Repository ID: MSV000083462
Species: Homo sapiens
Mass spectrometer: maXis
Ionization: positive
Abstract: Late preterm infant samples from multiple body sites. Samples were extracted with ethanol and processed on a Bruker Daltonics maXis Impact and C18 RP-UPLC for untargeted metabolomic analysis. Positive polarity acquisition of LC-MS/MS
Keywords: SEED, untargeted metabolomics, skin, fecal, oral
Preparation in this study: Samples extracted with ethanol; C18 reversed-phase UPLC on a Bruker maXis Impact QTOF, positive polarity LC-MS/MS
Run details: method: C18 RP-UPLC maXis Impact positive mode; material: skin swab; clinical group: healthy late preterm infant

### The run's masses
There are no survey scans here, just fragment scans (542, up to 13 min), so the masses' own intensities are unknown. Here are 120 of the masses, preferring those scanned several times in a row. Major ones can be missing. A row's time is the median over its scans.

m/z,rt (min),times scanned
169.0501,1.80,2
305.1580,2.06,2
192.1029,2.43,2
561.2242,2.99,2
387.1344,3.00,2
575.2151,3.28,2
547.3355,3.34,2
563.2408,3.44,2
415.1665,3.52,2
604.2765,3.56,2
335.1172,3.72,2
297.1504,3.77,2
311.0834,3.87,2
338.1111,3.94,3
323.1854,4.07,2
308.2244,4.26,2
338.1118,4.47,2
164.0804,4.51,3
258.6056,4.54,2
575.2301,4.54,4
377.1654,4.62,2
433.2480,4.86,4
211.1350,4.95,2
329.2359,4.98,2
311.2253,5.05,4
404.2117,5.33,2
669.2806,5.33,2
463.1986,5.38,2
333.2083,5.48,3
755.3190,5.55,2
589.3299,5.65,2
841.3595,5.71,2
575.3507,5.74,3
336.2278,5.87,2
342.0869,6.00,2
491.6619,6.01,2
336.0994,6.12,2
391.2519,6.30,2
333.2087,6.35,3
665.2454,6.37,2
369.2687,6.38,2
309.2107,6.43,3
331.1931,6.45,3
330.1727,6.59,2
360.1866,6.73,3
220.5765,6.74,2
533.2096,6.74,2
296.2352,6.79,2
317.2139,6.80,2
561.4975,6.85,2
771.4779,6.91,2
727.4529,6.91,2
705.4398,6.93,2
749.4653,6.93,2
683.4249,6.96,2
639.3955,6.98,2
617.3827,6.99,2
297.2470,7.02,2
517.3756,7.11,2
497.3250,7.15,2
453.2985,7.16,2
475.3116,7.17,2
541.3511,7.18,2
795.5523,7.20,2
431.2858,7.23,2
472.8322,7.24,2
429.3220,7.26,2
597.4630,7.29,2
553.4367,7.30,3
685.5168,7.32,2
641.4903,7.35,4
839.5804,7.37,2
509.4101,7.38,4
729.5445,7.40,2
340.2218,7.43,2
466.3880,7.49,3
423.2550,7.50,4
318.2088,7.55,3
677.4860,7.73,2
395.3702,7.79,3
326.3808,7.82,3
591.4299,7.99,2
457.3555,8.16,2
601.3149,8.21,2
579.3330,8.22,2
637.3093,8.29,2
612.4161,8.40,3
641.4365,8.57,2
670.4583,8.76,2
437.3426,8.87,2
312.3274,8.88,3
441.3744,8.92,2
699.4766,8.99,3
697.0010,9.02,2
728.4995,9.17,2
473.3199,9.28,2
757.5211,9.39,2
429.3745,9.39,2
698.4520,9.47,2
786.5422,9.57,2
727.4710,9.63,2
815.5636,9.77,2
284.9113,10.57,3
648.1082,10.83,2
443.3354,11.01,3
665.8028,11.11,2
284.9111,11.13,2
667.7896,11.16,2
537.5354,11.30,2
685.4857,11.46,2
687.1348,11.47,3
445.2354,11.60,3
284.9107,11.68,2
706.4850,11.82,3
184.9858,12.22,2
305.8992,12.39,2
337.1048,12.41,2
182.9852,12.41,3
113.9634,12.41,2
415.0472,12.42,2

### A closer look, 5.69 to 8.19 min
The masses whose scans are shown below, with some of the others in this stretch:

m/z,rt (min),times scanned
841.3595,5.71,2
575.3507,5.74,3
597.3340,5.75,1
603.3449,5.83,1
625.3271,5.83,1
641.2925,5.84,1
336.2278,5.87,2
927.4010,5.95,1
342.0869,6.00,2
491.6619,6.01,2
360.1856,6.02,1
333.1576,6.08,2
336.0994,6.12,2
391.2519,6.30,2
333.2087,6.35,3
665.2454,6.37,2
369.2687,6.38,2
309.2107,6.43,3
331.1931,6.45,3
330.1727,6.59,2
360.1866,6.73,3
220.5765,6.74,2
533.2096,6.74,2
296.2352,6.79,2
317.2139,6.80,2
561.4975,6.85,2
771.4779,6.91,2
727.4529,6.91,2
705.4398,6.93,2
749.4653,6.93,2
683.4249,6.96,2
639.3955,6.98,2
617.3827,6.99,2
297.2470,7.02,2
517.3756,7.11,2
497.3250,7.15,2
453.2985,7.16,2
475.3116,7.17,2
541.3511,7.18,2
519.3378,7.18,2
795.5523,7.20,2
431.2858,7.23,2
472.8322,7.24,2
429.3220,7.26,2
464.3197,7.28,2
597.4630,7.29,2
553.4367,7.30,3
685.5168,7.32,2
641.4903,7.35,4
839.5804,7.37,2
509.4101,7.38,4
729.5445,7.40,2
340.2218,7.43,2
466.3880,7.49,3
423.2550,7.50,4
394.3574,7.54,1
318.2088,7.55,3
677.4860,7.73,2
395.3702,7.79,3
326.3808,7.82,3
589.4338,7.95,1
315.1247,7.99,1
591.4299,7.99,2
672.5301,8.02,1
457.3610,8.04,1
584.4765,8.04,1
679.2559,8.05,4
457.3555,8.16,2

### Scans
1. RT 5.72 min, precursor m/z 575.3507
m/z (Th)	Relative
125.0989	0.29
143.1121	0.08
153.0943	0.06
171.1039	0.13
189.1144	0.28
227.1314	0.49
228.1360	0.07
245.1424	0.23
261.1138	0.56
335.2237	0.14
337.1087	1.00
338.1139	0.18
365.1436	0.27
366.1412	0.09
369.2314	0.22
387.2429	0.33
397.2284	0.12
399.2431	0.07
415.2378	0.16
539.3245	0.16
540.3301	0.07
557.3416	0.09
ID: Ion formula probably C29H51O11+. This scan alone may not settle the call. Much of the strong signal is not assigned to this ion.

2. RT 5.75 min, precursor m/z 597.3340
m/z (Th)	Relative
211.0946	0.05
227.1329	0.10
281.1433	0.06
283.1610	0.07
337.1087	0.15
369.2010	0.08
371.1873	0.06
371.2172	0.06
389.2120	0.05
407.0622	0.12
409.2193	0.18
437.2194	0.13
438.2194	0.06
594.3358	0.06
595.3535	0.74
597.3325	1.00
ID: Ion formula probably C29H50NaO11+.

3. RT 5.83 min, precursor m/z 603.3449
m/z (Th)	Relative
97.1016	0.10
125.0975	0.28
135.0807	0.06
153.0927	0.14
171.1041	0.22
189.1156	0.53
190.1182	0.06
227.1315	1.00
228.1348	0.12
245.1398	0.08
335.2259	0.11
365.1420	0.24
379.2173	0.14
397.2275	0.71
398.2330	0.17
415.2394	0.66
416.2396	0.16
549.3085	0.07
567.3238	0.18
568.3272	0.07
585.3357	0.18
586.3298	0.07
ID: Ion formula probably C30H51O12+.

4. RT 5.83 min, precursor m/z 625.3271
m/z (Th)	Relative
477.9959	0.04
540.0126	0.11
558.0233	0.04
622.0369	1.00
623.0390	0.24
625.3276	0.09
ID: Ion formula probably C30H50NaO12+. This scan alone may not settle the call. Much of the strong signal is not assigned to this ion.

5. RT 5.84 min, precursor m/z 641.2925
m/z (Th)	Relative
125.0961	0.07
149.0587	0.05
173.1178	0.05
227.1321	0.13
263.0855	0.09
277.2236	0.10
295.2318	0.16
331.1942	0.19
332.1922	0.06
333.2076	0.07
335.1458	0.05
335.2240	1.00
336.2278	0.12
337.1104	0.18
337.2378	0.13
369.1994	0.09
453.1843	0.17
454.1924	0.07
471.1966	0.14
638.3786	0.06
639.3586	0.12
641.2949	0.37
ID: Ion formula probably C30H50KO12+.
Peak assignments: 641.2949 precursor; 471.1966 C21H36KO9+; 453.1843 C21H34KO8+; 337.2378 C20H33O4+; 335.2240 C20H31O4+; 333.2076 C20H29O4+; 331.1942 C20H27O4+; 173.1178 C9H17O3+; 149.0587 C9H9O2+; 125.0961 C8H13O+

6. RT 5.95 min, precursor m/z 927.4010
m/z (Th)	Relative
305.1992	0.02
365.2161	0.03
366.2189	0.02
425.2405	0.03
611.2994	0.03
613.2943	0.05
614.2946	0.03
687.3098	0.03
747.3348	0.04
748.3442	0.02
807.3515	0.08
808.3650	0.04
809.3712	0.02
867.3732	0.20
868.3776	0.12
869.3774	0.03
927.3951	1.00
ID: Precursor loses C2H4O2 to 867.3732, C6H12O6 to 747.3348. No confident formula. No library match.

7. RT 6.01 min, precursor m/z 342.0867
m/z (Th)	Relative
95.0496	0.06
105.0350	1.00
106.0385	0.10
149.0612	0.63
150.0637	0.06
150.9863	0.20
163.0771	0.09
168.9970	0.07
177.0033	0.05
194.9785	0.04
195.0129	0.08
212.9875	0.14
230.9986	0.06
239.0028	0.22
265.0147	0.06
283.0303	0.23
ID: No confident formula. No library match.

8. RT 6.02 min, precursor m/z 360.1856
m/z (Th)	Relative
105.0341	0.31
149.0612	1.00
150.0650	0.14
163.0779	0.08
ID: Ion formula probably C20H26NO5+.
Peak assignments: 149.0612 C9H9O2+; 105.0341 C7H5O+

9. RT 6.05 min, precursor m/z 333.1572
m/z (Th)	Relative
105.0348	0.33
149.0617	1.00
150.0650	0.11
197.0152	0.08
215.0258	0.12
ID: Ion formula probably C16H21N4O4+. This spectrum alone may not be enough to confirm it.
Peak assignments: 149.0617 C9H9O2+; 105.0348 C7H5O+
Candidates for C16H20N4O4 [M+H]+, with the chance of each: Glutaminyl-tryptophan, NC(=O)CCC(N)C(=O)NC(Cc1c[nH]c2ccccc12)C(=O)O 0.33; something else 0.67

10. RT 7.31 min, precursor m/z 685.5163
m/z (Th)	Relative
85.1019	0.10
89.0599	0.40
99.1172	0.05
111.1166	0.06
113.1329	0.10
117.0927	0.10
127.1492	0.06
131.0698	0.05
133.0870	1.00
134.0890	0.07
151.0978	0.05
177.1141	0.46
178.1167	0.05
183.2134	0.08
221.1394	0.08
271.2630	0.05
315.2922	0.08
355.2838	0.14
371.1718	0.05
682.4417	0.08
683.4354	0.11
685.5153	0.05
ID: Likely formula C35H72O12 ([M+H]+, ion C35H73O12+). Class: Organooxygen compounds.
Peak assignments: 685.5153 precursor; 355.2838 C21H39O4+; 315.2922 C19H39O3+; 271.2630 C17H35O2+; 221.1394 C10H21O5+; 177.1141 C8H17O4+; 151.0978 C6H15O4+; 133.0870 C6H13O3+; 131.0698 C6H11O3+; 127.1492 C9H19+; 117.0927 C6H13O2+; 113.1329 C8H17+; 111.1166 C8H15+; 99.1172 C7H15+; 89.0599 C4H9O2+; 85.1019 C6H13+
Candidates for C35H72O12 [M+H]+, with the chance of each: CCCCCCCCCCCCCOCCOCCOCCOCCOCCOCCOCCOCCOCCOCCOCCO 0.42; CC(C)CCCCCCCCCCOCCOCCOCCOCCOCCOCCOCCOCCOCCOCCOCCO 0.05; something else 0.53

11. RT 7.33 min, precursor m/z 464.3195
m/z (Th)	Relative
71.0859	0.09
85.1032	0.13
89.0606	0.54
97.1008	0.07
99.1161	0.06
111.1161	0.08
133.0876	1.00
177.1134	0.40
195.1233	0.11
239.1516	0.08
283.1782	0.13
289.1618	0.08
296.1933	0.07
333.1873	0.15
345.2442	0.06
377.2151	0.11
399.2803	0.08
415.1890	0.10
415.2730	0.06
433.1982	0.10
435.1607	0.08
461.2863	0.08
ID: Fragments with one fitting formula: 111.1161 C8H15+, 99.1161 C7H15+, 97.1008 C7H13+, 89.0606 C4H9O2+, 85.1032 C6H13+, 71.0859 C5H11+. Commonly read as 89.0606 (polyethylene glycol unit), though other structures fit. No confident formula. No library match.

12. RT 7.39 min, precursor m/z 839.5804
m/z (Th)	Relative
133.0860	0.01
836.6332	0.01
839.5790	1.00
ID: Ion formula probably C41H84NaO15+. This scan alone may not settle the call.
Peak assignments: 839.5790 precursor; 133.0860 C6H13O3+
Candidates for C41H84O15 [M+Na]+, with the chance of each: CCCCCCCCCCCCCOCCOCCOCCOCCOCCOCCOCCOCCOCCOCCOCCOCCOCCOCCO 0.29; CC(C)CCCCCCCCCCOCCOCCOCCOCCOCCOCCOCCOCCOCCOCCOCCOCCOCCOCCO 0.03; something else 0.68

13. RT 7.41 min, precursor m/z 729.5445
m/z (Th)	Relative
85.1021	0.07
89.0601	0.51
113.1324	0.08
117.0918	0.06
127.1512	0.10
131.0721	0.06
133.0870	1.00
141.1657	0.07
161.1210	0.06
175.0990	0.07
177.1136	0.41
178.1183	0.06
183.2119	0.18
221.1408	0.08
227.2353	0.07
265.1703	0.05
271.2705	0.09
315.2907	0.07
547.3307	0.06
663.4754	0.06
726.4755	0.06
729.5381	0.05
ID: Ion formula probably C37H77O13+. This ion alone may not settle the call.
Peak assignments: 729.5381 precursor; 663.4754 C35H67O11+; 547.3307 C24H51O13+; 315.2907 C19H39O3+; 227.2353 C15H31O+; 221.1408 C10H21O5+; 183.2119 C13H27+; 177.1136 C8H17O4+; 141.1657 C10H21+; 133.0870 C6H13O3+; 131.0721 C6H11O3+; 117.0918 C6H13O2+; 113.1324 C8H17+; 89.0601 C4H9O2+; 85.1021 C6H13+

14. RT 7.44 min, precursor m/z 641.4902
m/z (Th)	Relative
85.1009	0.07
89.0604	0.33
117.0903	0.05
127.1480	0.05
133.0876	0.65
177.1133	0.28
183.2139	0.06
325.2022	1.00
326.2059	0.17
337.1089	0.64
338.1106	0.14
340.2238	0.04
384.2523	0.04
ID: Likely formula C33H68O11 ([M+H]+, ion C33H69O11+). Class: Organooxygen compounds. This scan alone may not settle the call.
Peak assignments: 325.2022 C18H29O5+; 177.1133 C8H17O4+; 133.0876 C6H13O3+; 127.1480 C9H19+; 117.0903 C6H13O2+; 89.0604 C4H9O2+; 85.1009 C6H13+
Candidates for C33H68O11 [M+H]+, with the chance of each: C13-Alcohol-10-ethoxylate, CCCCCCCCCCCCCOCCOCCOCCOCCOCCOCCOCCOCCOCCOCCO 0.27; something else 0.73

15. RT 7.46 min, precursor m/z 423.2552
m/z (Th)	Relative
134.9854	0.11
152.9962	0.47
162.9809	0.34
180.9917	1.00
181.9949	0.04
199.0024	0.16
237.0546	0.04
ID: [M+H]+ of C20H39O7P; best candidate, uncertain: dibutyl 2-dibutoxyphosphorylbutanedioate, CCCCOC(=O)CC(C(=O)OCCCC)P(=O)(OCCCC)OCCCC. This scan alone may not settle the call.
Peak assignments: 237.0546 C8H14O6P+; 180.9917 C4H6O6P+; 162.9809 C4H4O5P+; 152.9962 C3H6O5P+; 134.9854 C3H4O4P+
Candidates for C20H39O7P [M+H]+, with the chance of each: dibutyl 2-dibutoxyphosphorylbutanedioate, CCCCOC(=O)CC(C(=O)OCCCC)P(=O)(OCCCC)OCCCC 0.52; something else 0.48

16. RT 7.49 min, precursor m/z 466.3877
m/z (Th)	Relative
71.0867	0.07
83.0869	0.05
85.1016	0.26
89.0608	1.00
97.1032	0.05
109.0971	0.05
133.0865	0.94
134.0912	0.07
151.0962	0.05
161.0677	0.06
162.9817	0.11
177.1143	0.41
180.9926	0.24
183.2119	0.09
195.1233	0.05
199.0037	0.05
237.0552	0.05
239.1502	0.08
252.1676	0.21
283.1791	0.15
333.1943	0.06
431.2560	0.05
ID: Fragments with one fitting formula: 97.1032 C7H13+, 89.0608 C4H9O2+, 85.1016 C6H13+, 83.0869 C6H11+, 71.0867 C5H11+. Commonly read as 89.0608 (polyethylene glycol unit), though other structures fit. No confident formula. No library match.

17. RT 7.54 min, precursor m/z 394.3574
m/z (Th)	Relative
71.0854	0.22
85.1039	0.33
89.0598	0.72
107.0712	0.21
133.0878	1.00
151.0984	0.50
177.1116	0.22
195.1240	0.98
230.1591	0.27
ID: Tentatively 2-[2-[2-(2-tridecoxyethoxy)ethoxy]ethoxy]ethanol, CCCCCCCCCCCCCOCCOCCOCCOCCO or a related isomer (C21H44O5, [M+NH4]+). Class: Organooxygen compounds. This scan alone may not settle the call.
Peak assignments: 195.1240 C8H19O5+; 151.0984 C6H15O4+; 107.0712 C4H11O3+; 71.0854 C5H11+

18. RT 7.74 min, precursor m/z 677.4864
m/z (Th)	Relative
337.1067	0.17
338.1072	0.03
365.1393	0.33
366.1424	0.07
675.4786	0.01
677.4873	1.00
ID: Ion formula probably C34H70NaO11+. This ion alone may not settle the call.

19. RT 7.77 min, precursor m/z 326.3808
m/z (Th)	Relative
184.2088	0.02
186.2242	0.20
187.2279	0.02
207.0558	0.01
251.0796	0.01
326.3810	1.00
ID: Ion formula probably C22H48N+.

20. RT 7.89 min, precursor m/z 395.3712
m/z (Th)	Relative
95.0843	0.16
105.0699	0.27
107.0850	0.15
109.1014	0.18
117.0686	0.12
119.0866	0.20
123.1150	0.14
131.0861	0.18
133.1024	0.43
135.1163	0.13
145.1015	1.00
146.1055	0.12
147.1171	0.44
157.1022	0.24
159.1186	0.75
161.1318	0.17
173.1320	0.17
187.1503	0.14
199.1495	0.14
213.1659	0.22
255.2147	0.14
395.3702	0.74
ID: Likely formula C29H50O2 ([M+H-2H2O]+, ion C29H47+).
Peak assignments: 395.3702 precursor; 213.1659 C16H21+; 199.1495 C15H19+; 187.1503 C14H19+; 173.1320 C13H17+; 161.1318 C12H17+; 159.1186 C12H15+; 157.1022 C12H13+; 147.1171 C11H15+; 145.1015 C11H13+; 135.1163 C10H15+; 133.1024 C10H13+; 131.0861 C10H11+; 119.0866 C9H11+; 117.0686 C9H9+; 109.1014 C8H13+; 107.0850 C8H11+; 105.0699 C8H9+; 95.0843 C7H11+

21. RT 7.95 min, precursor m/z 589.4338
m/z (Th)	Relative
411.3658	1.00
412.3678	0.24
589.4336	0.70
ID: Ion formula probably C30H62NaO9+. This ion alone may not settle the call.

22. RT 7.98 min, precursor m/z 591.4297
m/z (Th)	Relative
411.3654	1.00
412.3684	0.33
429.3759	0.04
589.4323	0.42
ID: Likely formula C35H58O7 ([M+H]+, ion C35H59O7+). This scan alone may not settle the call.
Peak assignments: 429.3759 C29H49O2+; 411.3654 C29H47O+
Candidates for C35H58O7 [M+H]+, with the chance of each: CCC(CCC(C)C1CCC2C3C(=O)C=C4CC(OC5OC(CO)C(O)C(O)C5O)CCC4(C)C3CCC12C)C(C)C 0.38; something else 0.62

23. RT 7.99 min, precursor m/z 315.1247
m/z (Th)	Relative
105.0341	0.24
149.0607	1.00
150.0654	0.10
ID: [M+H]+ of C18H18O5; probably Diethylene glycol dibenzoate, O=C(OCCOCCOC(=O)c1ccccc1)c1ccccc1 or a near isomer.
Peak assignments: 149.0607 C9H9O2+; 105.0341 C7H5O+
Candidates for C18H18O5 [M+H]+, with the chance of each: Diethylene glycol dibenzoate, O=C(OCCOCCOC(=O)c1ccccc1)c1ccccc1 0.42; something else 0.58

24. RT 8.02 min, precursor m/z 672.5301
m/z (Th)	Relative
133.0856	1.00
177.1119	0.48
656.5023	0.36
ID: Ion formula probably C34H74NO11+.
Peak assignments: 656.5023 C33H70NO11+; 177.1119 C8H17O4+; 133.0856 C6H13O3+

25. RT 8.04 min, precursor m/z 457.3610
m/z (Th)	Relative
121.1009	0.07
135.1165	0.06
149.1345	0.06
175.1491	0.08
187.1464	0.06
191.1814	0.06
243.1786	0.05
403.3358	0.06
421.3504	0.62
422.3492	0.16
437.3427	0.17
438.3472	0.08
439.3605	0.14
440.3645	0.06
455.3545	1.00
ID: Ion formula probably C30H47O3+. What was isolated is the M+2 isotope of that ion.

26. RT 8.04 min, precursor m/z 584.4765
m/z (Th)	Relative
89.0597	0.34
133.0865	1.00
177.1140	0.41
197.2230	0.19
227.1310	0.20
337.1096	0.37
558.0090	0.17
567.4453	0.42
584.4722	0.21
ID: Likely formula C30H62O9 ([M+NH4]+, ion C30H66NO9+). Class: Organooxygen compounds.
Peak assignments: 584.4722 precursor; 567.4453 C30H63O9+; 177.1140 C8H17O4+; 133.0865 C6H13O3+; 89.0597 C4H9O2+
Candidates for C30H62O9 [M+NH4]+, with the chance of each: CCCCCCCCCCCCCCOCCOCCOCCOCCOCCOCCOCCOCCO 0.49; something else 0.51

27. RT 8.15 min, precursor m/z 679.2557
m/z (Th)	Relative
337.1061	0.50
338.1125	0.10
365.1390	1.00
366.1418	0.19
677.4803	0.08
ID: Candidate ion formulas, none certain: C40H39O10+, score 0.24; C33H43O15+, score 0.08. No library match.

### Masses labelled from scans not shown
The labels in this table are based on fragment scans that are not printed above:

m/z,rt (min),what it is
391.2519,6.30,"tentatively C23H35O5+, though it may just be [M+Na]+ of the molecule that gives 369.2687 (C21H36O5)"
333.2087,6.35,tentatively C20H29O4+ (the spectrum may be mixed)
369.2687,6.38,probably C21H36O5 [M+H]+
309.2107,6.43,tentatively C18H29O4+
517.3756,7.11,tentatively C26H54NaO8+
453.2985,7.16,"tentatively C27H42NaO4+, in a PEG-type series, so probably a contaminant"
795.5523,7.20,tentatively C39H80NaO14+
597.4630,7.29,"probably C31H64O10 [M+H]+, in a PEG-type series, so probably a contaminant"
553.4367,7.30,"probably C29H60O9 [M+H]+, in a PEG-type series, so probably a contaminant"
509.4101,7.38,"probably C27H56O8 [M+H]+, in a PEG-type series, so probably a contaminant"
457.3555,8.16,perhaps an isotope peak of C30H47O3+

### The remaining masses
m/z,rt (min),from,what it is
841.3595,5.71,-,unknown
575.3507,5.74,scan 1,tentatively C29H51O11+ (the spectrum may be mixed)
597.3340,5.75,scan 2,tentatively C29H50NaO11+
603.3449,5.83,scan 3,tentatively C30H51O12+
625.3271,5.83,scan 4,tentatively C30H50NaO12+ (the spectrum may be mixed)
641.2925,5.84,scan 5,tentatively C30H50KO12+
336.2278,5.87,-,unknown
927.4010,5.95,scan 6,unknown
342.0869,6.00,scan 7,unknown
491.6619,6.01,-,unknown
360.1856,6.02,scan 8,tentatively C20H26NO5+
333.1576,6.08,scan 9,tentatively C16H21N4O4+
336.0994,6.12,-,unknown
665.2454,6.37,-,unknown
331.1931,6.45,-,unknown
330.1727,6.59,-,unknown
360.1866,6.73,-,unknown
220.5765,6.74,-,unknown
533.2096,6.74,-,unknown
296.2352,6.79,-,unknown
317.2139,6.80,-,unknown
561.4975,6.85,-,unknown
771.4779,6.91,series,"probably a PEG-type polymer or detergent, one of a series 44.026 Da apart in neutral mass"
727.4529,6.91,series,"probably a PEG-type polymer or detergent, one of a series 44.026 Da apart in neutral mass"
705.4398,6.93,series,"probably a PEG-type polymer or detergent, one of a series 44.026 Da apart in neutral mass"
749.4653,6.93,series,"probably a PEG-type polymer or detergent, one of a series 44.026 Da apart in neutral mass"
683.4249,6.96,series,"probably a PEG-type polymer or detergent, one of a series 44.026 Da apart in neutral mass"
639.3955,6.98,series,"probably a PEG-type polymer or detergent, one of a series 44.026 Da apart in neutral mass"
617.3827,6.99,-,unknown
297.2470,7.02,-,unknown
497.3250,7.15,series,"probably a PEG-type polymer or detergent, one of a series 44.026 Da apart in neutral mass"
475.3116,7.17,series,"probably a PEG-type polymer or detergent, one of a series 44.026 Da apart in neutral mass"
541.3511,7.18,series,"probably a PEG-type polymer or detergent, one of a series 44.026 Da apart in neutral mass"
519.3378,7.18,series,"probably a PEG-type polymer or detergent, one of a series 44.026 Da apart in neutral mass"
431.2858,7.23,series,"probably a PEG-type polymer or detergent, one of a series 44.026 Da apart in neutral mass"
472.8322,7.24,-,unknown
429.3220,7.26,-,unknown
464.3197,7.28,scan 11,unknown
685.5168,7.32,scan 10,"probably C35H72O12 [M+H]+, in a PEG-type series, so probably a contaminant"
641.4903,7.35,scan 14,"probably C33H68O11 [M+H]+, in a PEG-type series, so probably a contaminant"
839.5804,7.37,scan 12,tentatively C41H84NaO15+
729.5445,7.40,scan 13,"tentatively C37H77O13+, in a PEG-type series, so probably a contaminant"
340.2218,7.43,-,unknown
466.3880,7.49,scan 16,unknown
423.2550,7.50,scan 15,"tentatively dibutyl 2-dibutoxyphosphorylbutanedioate, C20H39O7P [M+H]+, usually a lab contaminant"
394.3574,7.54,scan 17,"tentatively 2-[2-[2-(2-tridecoxyethoxy)ethoxy]ethoxy]ethanol or an isomer, C21H44O5 [M+NH4]+, usually a lab contaminant"
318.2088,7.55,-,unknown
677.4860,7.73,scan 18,tentatively C34H70NaO11+
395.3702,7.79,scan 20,probably C29H50O2 [M+H-2H2O]+
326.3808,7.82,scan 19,tentatively C22H48N+
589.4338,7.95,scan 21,tentatively C30H62NaO9+
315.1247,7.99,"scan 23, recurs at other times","likely Diethylene glycol dibenzoate or an isomer, C18H18O5 [M+H]+, usually a lab contaminant (perhaps background, or a peak's tail)"
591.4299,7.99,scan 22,probably C35H58O7 [M+H]+
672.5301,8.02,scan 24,tentatively C34H74NO11+
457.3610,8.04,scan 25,perhaps an isotope peak of C30H47O3+
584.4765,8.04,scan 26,probably C30H62O9 [M+NH4]+
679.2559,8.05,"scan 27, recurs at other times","unknown (perhaps background, or a peak's tail)"